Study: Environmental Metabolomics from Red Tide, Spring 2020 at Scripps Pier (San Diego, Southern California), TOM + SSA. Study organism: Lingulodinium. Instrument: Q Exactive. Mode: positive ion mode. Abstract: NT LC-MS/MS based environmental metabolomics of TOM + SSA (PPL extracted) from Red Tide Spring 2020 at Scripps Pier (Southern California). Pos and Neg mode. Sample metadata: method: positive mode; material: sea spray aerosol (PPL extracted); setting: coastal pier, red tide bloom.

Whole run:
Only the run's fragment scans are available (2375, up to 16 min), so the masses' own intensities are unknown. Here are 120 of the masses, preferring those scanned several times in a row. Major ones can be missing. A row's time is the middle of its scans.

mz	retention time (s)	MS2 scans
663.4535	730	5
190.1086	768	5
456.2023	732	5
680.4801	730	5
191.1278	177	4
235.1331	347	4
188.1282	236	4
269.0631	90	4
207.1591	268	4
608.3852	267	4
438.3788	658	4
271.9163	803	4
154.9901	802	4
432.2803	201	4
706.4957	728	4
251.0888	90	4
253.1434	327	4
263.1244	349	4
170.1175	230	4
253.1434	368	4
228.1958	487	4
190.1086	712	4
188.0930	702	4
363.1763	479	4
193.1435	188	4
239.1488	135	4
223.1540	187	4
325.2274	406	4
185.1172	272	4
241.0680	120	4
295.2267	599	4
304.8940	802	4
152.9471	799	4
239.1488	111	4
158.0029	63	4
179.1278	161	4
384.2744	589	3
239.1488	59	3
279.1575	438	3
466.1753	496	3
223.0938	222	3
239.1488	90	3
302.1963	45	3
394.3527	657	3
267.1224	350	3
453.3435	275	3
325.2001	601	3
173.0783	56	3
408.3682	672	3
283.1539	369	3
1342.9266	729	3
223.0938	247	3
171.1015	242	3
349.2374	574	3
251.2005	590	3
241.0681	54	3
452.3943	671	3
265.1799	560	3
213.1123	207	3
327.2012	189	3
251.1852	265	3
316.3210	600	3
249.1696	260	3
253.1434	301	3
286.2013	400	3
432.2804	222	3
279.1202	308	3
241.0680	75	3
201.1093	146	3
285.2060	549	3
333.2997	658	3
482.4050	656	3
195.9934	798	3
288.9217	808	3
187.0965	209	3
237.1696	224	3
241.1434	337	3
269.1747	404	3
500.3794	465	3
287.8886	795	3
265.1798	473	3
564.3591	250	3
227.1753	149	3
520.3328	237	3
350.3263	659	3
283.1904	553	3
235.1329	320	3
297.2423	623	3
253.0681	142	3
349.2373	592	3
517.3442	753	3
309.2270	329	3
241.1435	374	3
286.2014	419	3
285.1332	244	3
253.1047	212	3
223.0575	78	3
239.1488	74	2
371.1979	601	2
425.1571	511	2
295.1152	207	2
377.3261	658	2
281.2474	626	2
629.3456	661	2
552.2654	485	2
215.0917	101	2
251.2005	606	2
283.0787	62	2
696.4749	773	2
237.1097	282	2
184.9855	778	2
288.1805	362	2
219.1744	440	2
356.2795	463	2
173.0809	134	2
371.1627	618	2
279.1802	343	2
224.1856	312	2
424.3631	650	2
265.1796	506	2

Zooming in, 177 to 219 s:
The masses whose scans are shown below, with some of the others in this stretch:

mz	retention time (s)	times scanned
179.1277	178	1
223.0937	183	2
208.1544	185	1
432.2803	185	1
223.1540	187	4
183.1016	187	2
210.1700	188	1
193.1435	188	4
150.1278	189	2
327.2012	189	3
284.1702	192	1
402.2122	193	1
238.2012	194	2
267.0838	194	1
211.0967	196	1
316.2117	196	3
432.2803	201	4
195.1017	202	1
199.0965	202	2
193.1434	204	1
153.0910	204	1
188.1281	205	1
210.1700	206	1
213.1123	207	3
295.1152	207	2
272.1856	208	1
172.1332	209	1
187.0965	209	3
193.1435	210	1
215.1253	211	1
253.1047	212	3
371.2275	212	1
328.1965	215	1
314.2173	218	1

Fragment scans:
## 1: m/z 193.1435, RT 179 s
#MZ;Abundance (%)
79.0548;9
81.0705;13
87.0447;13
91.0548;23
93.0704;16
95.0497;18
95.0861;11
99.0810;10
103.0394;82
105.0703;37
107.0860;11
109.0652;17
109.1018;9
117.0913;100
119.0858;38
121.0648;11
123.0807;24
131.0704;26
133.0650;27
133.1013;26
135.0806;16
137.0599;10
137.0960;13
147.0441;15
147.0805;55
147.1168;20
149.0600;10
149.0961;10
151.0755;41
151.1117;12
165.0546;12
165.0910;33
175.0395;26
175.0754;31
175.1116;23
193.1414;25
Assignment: Likely formula C9H20O4 ([M+H]+, ion C9H21O4+).

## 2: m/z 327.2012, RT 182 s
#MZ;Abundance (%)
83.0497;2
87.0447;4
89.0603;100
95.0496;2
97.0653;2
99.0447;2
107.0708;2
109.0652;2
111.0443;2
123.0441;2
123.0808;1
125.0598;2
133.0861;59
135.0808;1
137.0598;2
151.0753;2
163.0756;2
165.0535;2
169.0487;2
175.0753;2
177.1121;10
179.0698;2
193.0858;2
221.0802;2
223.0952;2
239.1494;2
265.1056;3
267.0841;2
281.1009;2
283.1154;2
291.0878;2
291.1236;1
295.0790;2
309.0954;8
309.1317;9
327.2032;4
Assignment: [M+H]+ of C14H30O8; a weak lead is heptaethylene glycol, OCCOCCOCCOCCOCCOCCOCCO or something close to it. Confidence 0.67.
Possible structures for C14H30O8 [M+H]+ (probability): heptaethylene glycol, OCCOCCOCCOCCOCCOCCOCCO (0.13); other (0.87)
Fragment ions: 89.0603: C4H9O2+; 177.1121: C8H17O4+; 327.2032: C14H31O8+ (precursor)

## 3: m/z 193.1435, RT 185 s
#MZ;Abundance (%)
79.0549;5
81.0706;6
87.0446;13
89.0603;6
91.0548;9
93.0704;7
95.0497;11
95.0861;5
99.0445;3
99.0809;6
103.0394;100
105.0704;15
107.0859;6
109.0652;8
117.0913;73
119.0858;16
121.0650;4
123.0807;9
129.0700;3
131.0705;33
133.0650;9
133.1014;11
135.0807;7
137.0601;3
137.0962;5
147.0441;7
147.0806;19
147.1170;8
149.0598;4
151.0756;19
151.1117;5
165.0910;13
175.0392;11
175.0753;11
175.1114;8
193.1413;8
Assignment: Likely formula C9H20O4 ([M+H]+, ion C9H21O4+). Confidence 0.79.
Fragment ions: 79.0549: C6H7+; 81.0706: C6H9+; 87.0446: C4H7O2+; 89.0603: C4H9O2+; 91.0548: C7H7+; 93.0704: C7H9+; 95.0497: C6H7O+; 95.0861: C7H11+; 99.0809: C6H11O+; 103.0394: C4H7O3+; 105.0704: C8H9+; 107.0859: C8H11+; 109.0652: C7H9O+; 117.0913: C6H13O2+ (C3H8O2 lost); 131.0705: C6H11O3+

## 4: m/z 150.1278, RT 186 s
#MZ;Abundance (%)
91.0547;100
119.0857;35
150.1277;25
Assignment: Composition C10H16N+; not identified further. Confidence 1.00. Class: Benzene and substituted derivatives.
Fragment ions: 91.0547: C7H7+ (C3H9N lost); 119.0857: C9H11+ (CH5N lost); 150.1277: C10H16N+ (precursor)

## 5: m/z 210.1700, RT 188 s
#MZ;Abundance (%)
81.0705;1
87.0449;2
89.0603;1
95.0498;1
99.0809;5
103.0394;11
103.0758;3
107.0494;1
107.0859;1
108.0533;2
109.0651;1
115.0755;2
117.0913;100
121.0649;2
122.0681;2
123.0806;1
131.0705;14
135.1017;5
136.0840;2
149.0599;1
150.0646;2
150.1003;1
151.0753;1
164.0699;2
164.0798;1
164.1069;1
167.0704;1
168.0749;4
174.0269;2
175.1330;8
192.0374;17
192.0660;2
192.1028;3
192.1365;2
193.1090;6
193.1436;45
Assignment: Elutes with scan 1, and together they fit one molecule, C9H20O4, as [M+H]+ there and [M+NH4]+ here. The ion is then C9H24NO4+.
Possible structures for C9H20O4 [M+NH4]+ (probability): 1-[2-(2-hydroxypropoxy)propoxy]propan-2-ol, CC(O)COCC(C)OCC(C)O (0.12); 3-[3-(3-hydroxypropoxy)propoxy]propan-1-ol, OCCCOCCCOCCCO (0.08); other (0.80)
Fragment ions: 99.0809: C6H11O+; 103.0394: C4H7O3+; 117.0913: C6H13O2+; 135.1017: C6H15O3+ (C3H9NO lost); 175.1330: C9H19O3+ (H2O + NH3 lost); 193.1436: C9H21O4+ (NH3 lost)

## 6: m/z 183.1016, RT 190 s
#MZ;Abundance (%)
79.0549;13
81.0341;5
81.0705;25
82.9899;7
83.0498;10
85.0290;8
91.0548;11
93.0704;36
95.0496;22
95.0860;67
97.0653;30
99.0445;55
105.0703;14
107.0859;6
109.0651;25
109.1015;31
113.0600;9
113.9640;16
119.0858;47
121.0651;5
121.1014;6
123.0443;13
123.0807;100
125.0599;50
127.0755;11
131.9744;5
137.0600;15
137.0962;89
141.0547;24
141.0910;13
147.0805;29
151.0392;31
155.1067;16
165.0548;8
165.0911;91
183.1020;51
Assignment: Composition C10H15O3+; not identified further. Confidence 1.00.
Fragment ions: 79.0549: C6H7+; 81.0341: C5H5O+; 81.0705: C6H9+; 83.0498: C5H7O+; 85.0290: C4H5O2+ (C6H10O lost); 91.0548: C7H7+ (C3H8O3 lost); 93.0704: C7H9+ (C3H6O3 lost); 95.0496: C6H7O+ (C4H8O2 lost); 95.0860: C7H11+ (C3H4O3 lost); 97.0653: C6H9O+ (C4H6O2 lost); 99.0445: C5H7O2+ (C5H8O lost); 105.0703: C8H9+ (C2H6O3 lost); 107.0859: C8H11+ (C2H4O3 lost); 109.0651: C7H9O+ (C3H6O2 lost); 109.1015: C8H13+ (C2H2O3 lost); 113.0600: C6H9O2+ (C4H6O lost); 119.0858: C9H11+ (CH2O2 + H2O lost); 121.0651: C8H9O+ (C2H6O2 lost); 123.0443: C7H7O2+ (C3H8O lost); 125.0599: C7H9O2+ (C3H6O lost); 127.0755: C7H11O2+ (C3H4O lost); 137.0600: C8H9O2+ (C2H6O lost); 141.0547: C7H9O3+ (C3H6 lost); 141.0910: C8H13O2+ (C2H2O lost); 147.0805: C10H11O+ (2 H2O lost); 155.1067: C9H15O2+ (CO lost); 165.0911: C10H13O2+ (H2O lost); 183.1020: C10H15O3+ (precursor)

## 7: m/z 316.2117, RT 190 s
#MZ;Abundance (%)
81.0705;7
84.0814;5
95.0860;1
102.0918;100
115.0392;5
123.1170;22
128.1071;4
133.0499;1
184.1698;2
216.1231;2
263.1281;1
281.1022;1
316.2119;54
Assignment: Likely formula C16H29NO5 ([M+H]+, ion C16H30NO5+). Confidence 0.91. Class: Fatty Acyls.
Possible structures for C16H29NO5 [M+H]+ (probability): COC(=O)CCC(=O)OCCN1C(C)(C)CC(O)CC1(C)C (0.11); CC1(C)CC(OC(=O)CCCC(=O)O)CC(C)(C)N1CCO (in silico) (0.03); COC(=O)CCC(=O)OC1CC(C)(C)N(CCO)C(C)(C)C1 (in silico) (0.03); other (0.83)
Fragment ions: 81.0705: C6H9+; 84.0814: C5H10N+; 102.0918: C5H12NO+; 115.0392: C5H7O3+; 123.1170: C9H15+; 316.2119: C16H30NO5+ (precursor)

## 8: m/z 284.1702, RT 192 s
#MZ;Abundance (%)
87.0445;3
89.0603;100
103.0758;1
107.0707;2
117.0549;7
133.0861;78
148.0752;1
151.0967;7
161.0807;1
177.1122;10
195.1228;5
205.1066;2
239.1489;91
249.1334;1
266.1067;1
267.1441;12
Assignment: Likely formula C11H22O7 ([M+NH4]+, ion C11H26NO7+). Confidence 0.99.
Possible structures for C11H22O7 [M+NH4]+ (probability): O=COCCOCCOCCOCCOCCO (in silico) (0.21); other (0.79)
Fragment ions: 89.0603: C4H9O2+; 117.0549: C5H9O3+; 151.0967: C6H15O4+; 177.1122: C8H17O4+; 195.1228: C8H19O5+ (C3H7NO2 lost); 239.1489: C10H23O6+ (CH3NO lost); 267.1441: C11H23O7+ (NH3 lost)

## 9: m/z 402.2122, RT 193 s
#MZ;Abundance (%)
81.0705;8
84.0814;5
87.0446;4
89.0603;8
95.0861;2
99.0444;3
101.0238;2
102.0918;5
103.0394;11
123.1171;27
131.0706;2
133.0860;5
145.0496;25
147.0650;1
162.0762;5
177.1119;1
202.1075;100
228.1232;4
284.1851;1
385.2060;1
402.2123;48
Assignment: Likely formula C19H31NO8 ([M+H]+, ion C19H32NO8+). Confidence 0.96. Class: Carboxylic acids and derivatives.
Possible structures for C19H31NO8 [M+H]+ (probability): CC1(C)CC(OC(=O)CCC(=O)O)CC(C)(C)N1CCOC(=O)CCC(=O)O (in silico) (0.22); other (0.78)
Fragment ions: 81.0705: C6H9+; 84.0814: C5H10N+; 89.0603: C4H9O2+; 102.0918: C5H12NO+; 103.0394: C4H7O3+; 123.1171: C9H15+; 145.0496: C6H9O4+; 162.0762: C6H12NO4+; 202.1075: C9H16NO4+; 402.2123: C19H32NO8+ (precursor)

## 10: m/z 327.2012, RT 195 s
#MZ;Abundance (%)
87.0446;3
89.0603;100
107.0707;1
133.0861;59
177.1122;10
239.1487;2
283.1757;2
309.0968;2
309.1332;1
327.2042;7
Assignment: Composition C14H31O8+; not identified further. Confidence 1.00. Class: Organooxygen compounds.
Fragment ions: 89.0603: C4H9O2+; 177.1122: C8H17O4+; 327.2042: C14H31O8+ (precursor)

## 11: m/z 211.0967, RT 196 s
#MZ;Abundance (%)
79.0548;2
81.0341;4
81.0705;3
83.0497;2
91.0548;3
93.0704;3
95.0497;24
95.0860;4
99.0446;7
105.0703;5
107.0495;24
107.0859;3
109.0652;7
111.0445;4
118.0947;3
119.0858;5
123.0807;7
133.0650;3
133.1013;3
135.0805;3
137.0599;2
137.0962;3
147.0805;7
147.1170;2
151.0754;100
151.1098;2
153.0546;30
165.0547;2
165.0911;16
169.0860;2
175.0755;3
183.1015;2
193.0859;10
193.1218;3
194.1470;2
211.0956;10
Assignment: Composition C11H15O4+; not identified further. Confidence 1.00.
Possible structures for C11H14O4 [M+H]+ (probability): 3-[5-(3-oxobutyl)furan-2-yl]propanoic acid, CC(=O)CCc1ccc(CCC(=O)O)o1 (0.13); other (0.87)
Fragment ions: 81.0341: C5H5O+; 95.0497: C6H7O+; 99.0446: C5H7O2+; 105.0703: C8H9+; 107.0495: C7H7O+; 109.0652: C7H9O+; 119.0858: C9H11+ (C2H4O4 lost); 147.0805: C10H11O+ (CH2O2 + H2O lost); 151.0754: C9H11O2+ (C2H4O2 lost); 153.0546: C8H9O3+ (C3H6O lost); 165.0911: C10H13O2+ (CH2O2 lost); 193.0859: C11H13O3+ (H2O lost); 211.0956: C11H15O4+ (precursor)

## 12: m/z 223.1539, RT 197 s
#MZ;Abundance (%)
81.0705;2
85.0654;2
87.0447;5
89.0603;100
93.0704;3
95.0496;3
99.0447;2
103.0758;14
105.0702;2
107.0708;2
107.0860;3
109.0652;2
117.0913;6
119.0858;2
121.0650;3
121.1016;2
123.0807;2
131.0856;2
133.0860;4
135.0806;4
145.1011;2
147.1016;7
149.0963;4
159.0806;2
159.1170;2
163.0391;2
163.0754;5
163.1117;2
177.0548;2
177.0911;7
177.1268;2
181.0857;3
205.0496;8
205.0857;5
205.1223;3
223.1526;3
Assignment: Likely formula C10H22O5 ([M+H]+, ion C10H23O5+). Confidence 0.95. Class: Organooxygen compounds.
Possible structures for C10H22O5 [M+H]+ (probability): CC(O)COC(C)COCCOCCO (in silico) (0.16); 2-[2-[2-(2-hydroxyethoxy)ethoxy]propoxy]propan-1-ol, CC(CO)OCC(C)OCCOCCO (0.08); CC(CO)OC(C)COCCOCCO (in silico) (0.03); other (0.73)
Fragment ions: 87.0447: C4H7O2+; 89.0603: C4H9O2+; 103.0758: C5H11O2+; 117.0913: C6H13O2+; 147.1016: C7H15O3+ (C3H8O2 lost); 223.1526: C10H23O5+ (precursor)

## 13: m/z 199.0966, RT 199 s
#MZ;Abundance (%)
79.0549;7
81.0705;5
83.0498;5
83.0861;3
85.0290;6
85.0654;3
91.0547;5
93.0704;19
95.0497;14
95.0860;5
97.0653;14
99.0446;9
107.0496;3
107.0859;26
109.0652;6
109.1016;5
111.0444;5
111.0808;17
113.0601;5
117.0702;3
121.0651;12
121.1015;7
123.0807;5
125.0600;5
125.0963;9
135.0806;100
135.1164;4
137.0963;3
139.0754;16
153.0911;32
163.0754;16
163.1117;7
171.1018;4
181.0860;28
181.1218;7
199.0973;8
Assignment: Likely formula C10H14O4 ([M+H]+, ion C10H15O4+). Confidence 0.75.
Fragment ions: 79.0549: C6H7+; 81.0705: C6H9+; 83.0498: C5H7O+; 85.0290: C4H5O2+; 91.0547: C7H7+; 93.0704: C7H9+; 95.0497: C6H7O+; 95.0860: C7H11+; 97.0653: C6H9O+; 99.0446: C5H7O2+; 107.0859: C8H11+ (C2H4O4 lost); 109.0652: C7H9O+ (C3H6O3 lost); 109.1016: C8H13+ (C2H2O4 lost); 111.0444: C6H7O2+ (C4H8O2 lost); 111.0808: C7H11O+ (C3H4O3 lost); 113.0601: C6H9O2+ (C4H6O2 lost); 121.0651: C8H9O+ (C2H6O3 lost); 125.0600: C7H9O2+ (C3H6O2 lost); 125.0963: C8H13O+ (C2H2O3 lost); 139.0754: C8H11O2+ (C2H4O2 lost); 153.0911: C9H13O2+ (CH2O2 lost); 163.0754: C10H11O2+ (2 H2O lost); 171.1018: C9H15O3+ (CO lost); 181.0860: C10H13O3+ (H2O lost); 199.0973: C10H15O4+ (precursor)

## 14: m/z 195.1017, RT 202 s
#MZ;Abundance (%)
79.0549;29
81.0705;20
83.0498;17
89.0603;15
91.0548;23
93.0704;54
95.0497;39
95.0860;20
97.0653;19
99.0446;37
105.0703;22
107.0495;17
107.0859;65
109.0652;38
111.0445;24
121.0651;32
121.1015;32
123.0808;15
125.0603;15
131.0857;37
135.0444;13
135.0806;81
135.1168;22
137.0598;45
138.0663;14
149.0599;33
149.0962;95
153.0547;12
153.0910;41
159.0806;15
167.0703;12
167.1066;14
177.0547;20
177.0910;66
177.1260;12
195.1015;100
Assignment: Composition C11H15O3+; not identified further. Confidence 1.00.
Fragment ions: 79.0549: C6H7+; 81.0705: C6H9+; 83.0498: C5H7O+; 91.0548: C7H7+; 93.0704: C7H9+; 95.0497: C6H7O+; 95.0860: C7H11+; 97.0653: C6H9O+ (C5H6O2 lost); 99.0446: C5H7O2+ (C6H8O lost); 105.0703: C8H9+ (C3H6O3 lost); 107.0495: C7H7O+ (C4H8O2 lost); 107.0859: C8H11+ (C3H4O3 lost); 109.0652: C7H9O+ (C4H6O2 lost); 111.0445: C6H7O2+ (C5H8O lost); 121.0651: C8H9O+ (C3H6O2 lost); 125.0603: C7H9O2+ (C4H6O lost); 131.0857: C10H11+ (CH2O2 + H2O lost); 135.0444: C8H7O2+ (C3H8O lost); 137.0598: C8H9O2+ (C3H6O lost); 149.0599: C9H9O2+ (C2H6O lost); 149.0962: C10H13O+ (CH2O2 lost); 153.0547: C8H9O3+ (C3H6 lost); 153.0910: C9H13O2+ (C2H2O lost); 159.0806: C11H11O+ (2 H2O lost); 167.0703: C9H11O3+ (C2H4 lost); 167.1066: C10H15O2+ (CO lost); 177.0910: C11H13O2+ (H2O lost); 195.1015: C11H15O3+ (precursor)

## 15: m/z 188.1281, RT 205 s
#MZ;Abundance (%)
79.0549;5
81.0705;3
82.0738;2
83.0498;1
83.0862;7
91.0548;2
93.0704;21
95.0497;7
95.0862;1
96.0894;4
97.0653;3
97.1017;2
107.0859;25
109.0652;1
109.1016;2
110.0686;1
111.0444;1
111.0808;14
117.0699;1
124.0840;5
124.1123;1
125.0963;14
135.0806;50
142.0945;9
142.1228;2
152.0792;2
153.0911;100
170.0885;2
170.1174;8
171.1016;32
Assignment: Composition C9H18NO3+; not identified further. Confidence 1.00. Class: Lactones.
Fragment ions: 79.0549: C6H7+; 83.0862: C6H11+; 93.0704: C7H9+; 95.0497: C6H7O+; 107.0859: C8H11+; 111.0808: C7H11O+ (C2H7NO2 lost); 125.0963: C8H13O+ (CH5NO2 lost); 153.0911: C9H13O2+ (H2O + NH3 lost); 170.1174: C9H16NO2+ (H2O lost); 171.1016: C9H15O3+ (NH3 lost)

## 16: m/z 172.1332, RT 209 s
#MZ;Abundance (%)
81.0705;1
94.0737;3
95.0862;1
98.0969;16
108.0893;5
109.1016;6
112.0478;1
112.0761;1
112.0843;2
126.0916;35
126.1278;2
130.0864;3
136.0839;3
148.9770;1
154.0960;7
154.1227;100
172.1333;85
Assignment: Composition C9H18NO2+; not identified further. Confidence 1.00.
Possible structures for C9H14O2 [M+NH4]+ (probability): 2,4-Hexadienyl propionate, CC=CC=CCOC(=O)CC (0.25); other (0.75)
Fragment ions: 98.0969: C6H12N+ (C3H6O2 lost); 109.1016: C8H13+ (CH5NO2 lost); 126.0916: C7H12NO+ (C2H6O lost); 154.1227: C9H16NO+ (H2O lost); 172.1333: C9H18NO2+ (precursor)

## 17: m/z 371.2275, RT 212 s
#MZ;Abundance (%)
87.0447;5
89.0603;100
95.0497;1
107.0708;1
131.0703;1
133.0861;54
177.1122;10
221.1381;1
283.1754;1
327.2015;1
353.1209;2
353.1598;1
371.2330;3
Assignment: Composition C16H35O9+; not identified further. Confidence 0.99. Class: Organooxygen compounds.
Fragment ions: 87.0447: C4H7O2+; 89.0603: C4H9O2+; 177.1122: C8H17O4+

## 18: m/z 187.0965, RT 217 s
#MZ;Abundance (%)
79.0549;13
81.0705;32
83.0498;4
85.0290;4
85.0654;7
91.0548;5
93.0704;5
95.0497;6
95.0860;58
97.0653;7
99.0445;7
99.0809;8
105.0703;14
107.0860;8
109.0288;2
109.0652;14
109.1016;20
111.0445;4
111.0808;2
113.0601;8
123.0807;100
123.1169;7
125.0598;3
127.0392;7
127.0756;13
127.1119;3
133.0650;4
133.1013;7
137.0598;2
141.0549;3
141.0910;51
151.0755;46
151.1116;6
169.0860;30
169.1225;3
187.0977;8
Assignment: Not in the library, but it fragments like Hydroxyphenyllactic acid (O=C(O)C(O)Cc1ccc(O)cc1) offset by +4.0313 = +H4. (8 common, 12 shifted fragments) Ion C9H15O4+, neutral C9H14O4. The link is tentative.
Fragment ions: 79.0549: C6H7+; 81.0705: C6H9+; 85.0290: C4H5O2+; 91.0548: C7H7+; 93.0704: C7H9+ (C2H6O4 lost); 95.0497: C6H7O+ (C3H8O3 lost); 95.0860: C7H11+ (C2H4O4 lost); 97.0653: C6H9O+ (C3H6O3 lost); 99.0809: C6H11O+ (C3H4O3 lost); 109.0652: C7H9O+ (C2H6O3 lost); 109.1016: C8H13+ (CH2O4 lost); 111.0808: C7H11O+ (C2H4O3 lost); 113.0601: C6H9O2+ (C3H6O2 lost); 127.0756: C7H11O2+ (C2H4O2 lost); 137.0598: C8H9O2+; 141.0910: C8H13O2+ (CH2O2 lost); 151.0755: C9H11O2+ (2 H2O lost); 169.0860: C9H13O3+ (H2O lost); 187.0977: C9H15O4+ (precursor)

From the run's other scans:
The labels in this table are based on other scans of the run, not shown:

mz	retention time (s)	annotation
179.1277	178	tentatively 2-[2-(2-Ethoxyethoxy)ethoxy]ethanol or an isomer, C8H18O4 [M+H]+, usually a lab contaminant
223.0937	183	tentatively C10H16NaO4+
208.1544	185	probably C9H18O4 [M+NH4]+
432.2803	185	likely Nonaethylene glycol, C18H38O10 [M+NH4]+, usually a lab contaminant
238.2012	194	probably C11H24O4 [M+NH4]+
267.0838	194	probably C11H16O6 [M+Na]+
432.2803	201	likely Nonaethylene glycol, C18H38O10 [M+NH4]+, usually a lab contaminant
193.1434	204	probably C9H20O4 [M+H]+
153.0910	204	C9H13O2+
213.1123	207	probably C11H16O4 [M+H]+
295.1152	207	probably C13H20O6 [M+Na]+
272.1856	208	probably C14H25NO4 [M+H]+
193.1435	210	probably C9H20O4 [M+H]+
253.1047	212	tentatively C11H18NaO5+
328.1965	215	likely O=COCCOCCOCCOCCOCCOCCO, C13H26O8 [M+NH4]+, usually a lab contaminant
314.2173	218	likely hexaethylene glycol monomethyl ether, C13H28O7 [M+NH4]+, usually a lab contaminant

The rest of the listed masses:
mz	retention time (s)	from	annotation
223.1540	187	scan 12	probably C10H22O5 [M+H]+
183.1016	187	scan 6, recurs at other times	C10H15O3+ (perhaps background, or a peak's tail)
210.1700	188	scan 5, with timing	probably [M+NH4]+ of the molecule that gives 193.1435 (C9H20O4)
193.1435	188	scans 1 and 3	probably C9H20O4 [M+H]+
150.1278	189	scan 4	C10H16N+
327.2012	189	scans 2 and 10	tentatively heptaethylene glycol or an isomer, C14H30O8 [M+H]+, usually a lab contaminant
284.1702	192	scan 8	probably C11H22O7 [M+NH4]+, in a PEG-type series, so probably a contaminant
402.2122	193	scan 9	probably C19H31NO8 [M+H]+
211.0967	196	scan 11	C11H15O4+
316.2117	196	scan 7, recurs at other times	probably C16H29NO5 [M+H]+ (perhaps background, or a peak's tail)
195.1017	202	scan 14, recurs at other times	C11H15O3+ (perhaps background, or a peak's tail)
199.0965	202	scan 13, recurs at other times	probably C10H14O4 [M+H]+ (perhaps background, or a peak's tail)
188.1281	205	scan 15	C9H18NO3+
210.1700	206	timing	probably [M+NH4]+ of the molecule that gives 193.1434 (C9H20O4)
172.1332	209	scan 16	C9H18NO2+
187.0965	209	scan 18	C9H15O4+
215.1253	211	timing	probably [M+Na]+ of the molecule that gives 193.1435 (C9H20O4)
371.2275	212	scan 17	C16H35O9+

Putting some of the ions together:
- At 188 s, 2 masses probably come from one molecule, C9H20O4: 193.1435 [M+H]+ and 210.1700 [M+NH4]+.
- At 204 s, 2 masses probably come from one molecule, C9H20O4: 193.1434 [M+H]+ and 210.1700 [M+NH4]+.
- At 210 s, 2 masses probably come from one molecule, C9H20O4: 193.1435 [M+H]+ and 215.1253 [M+Na]+.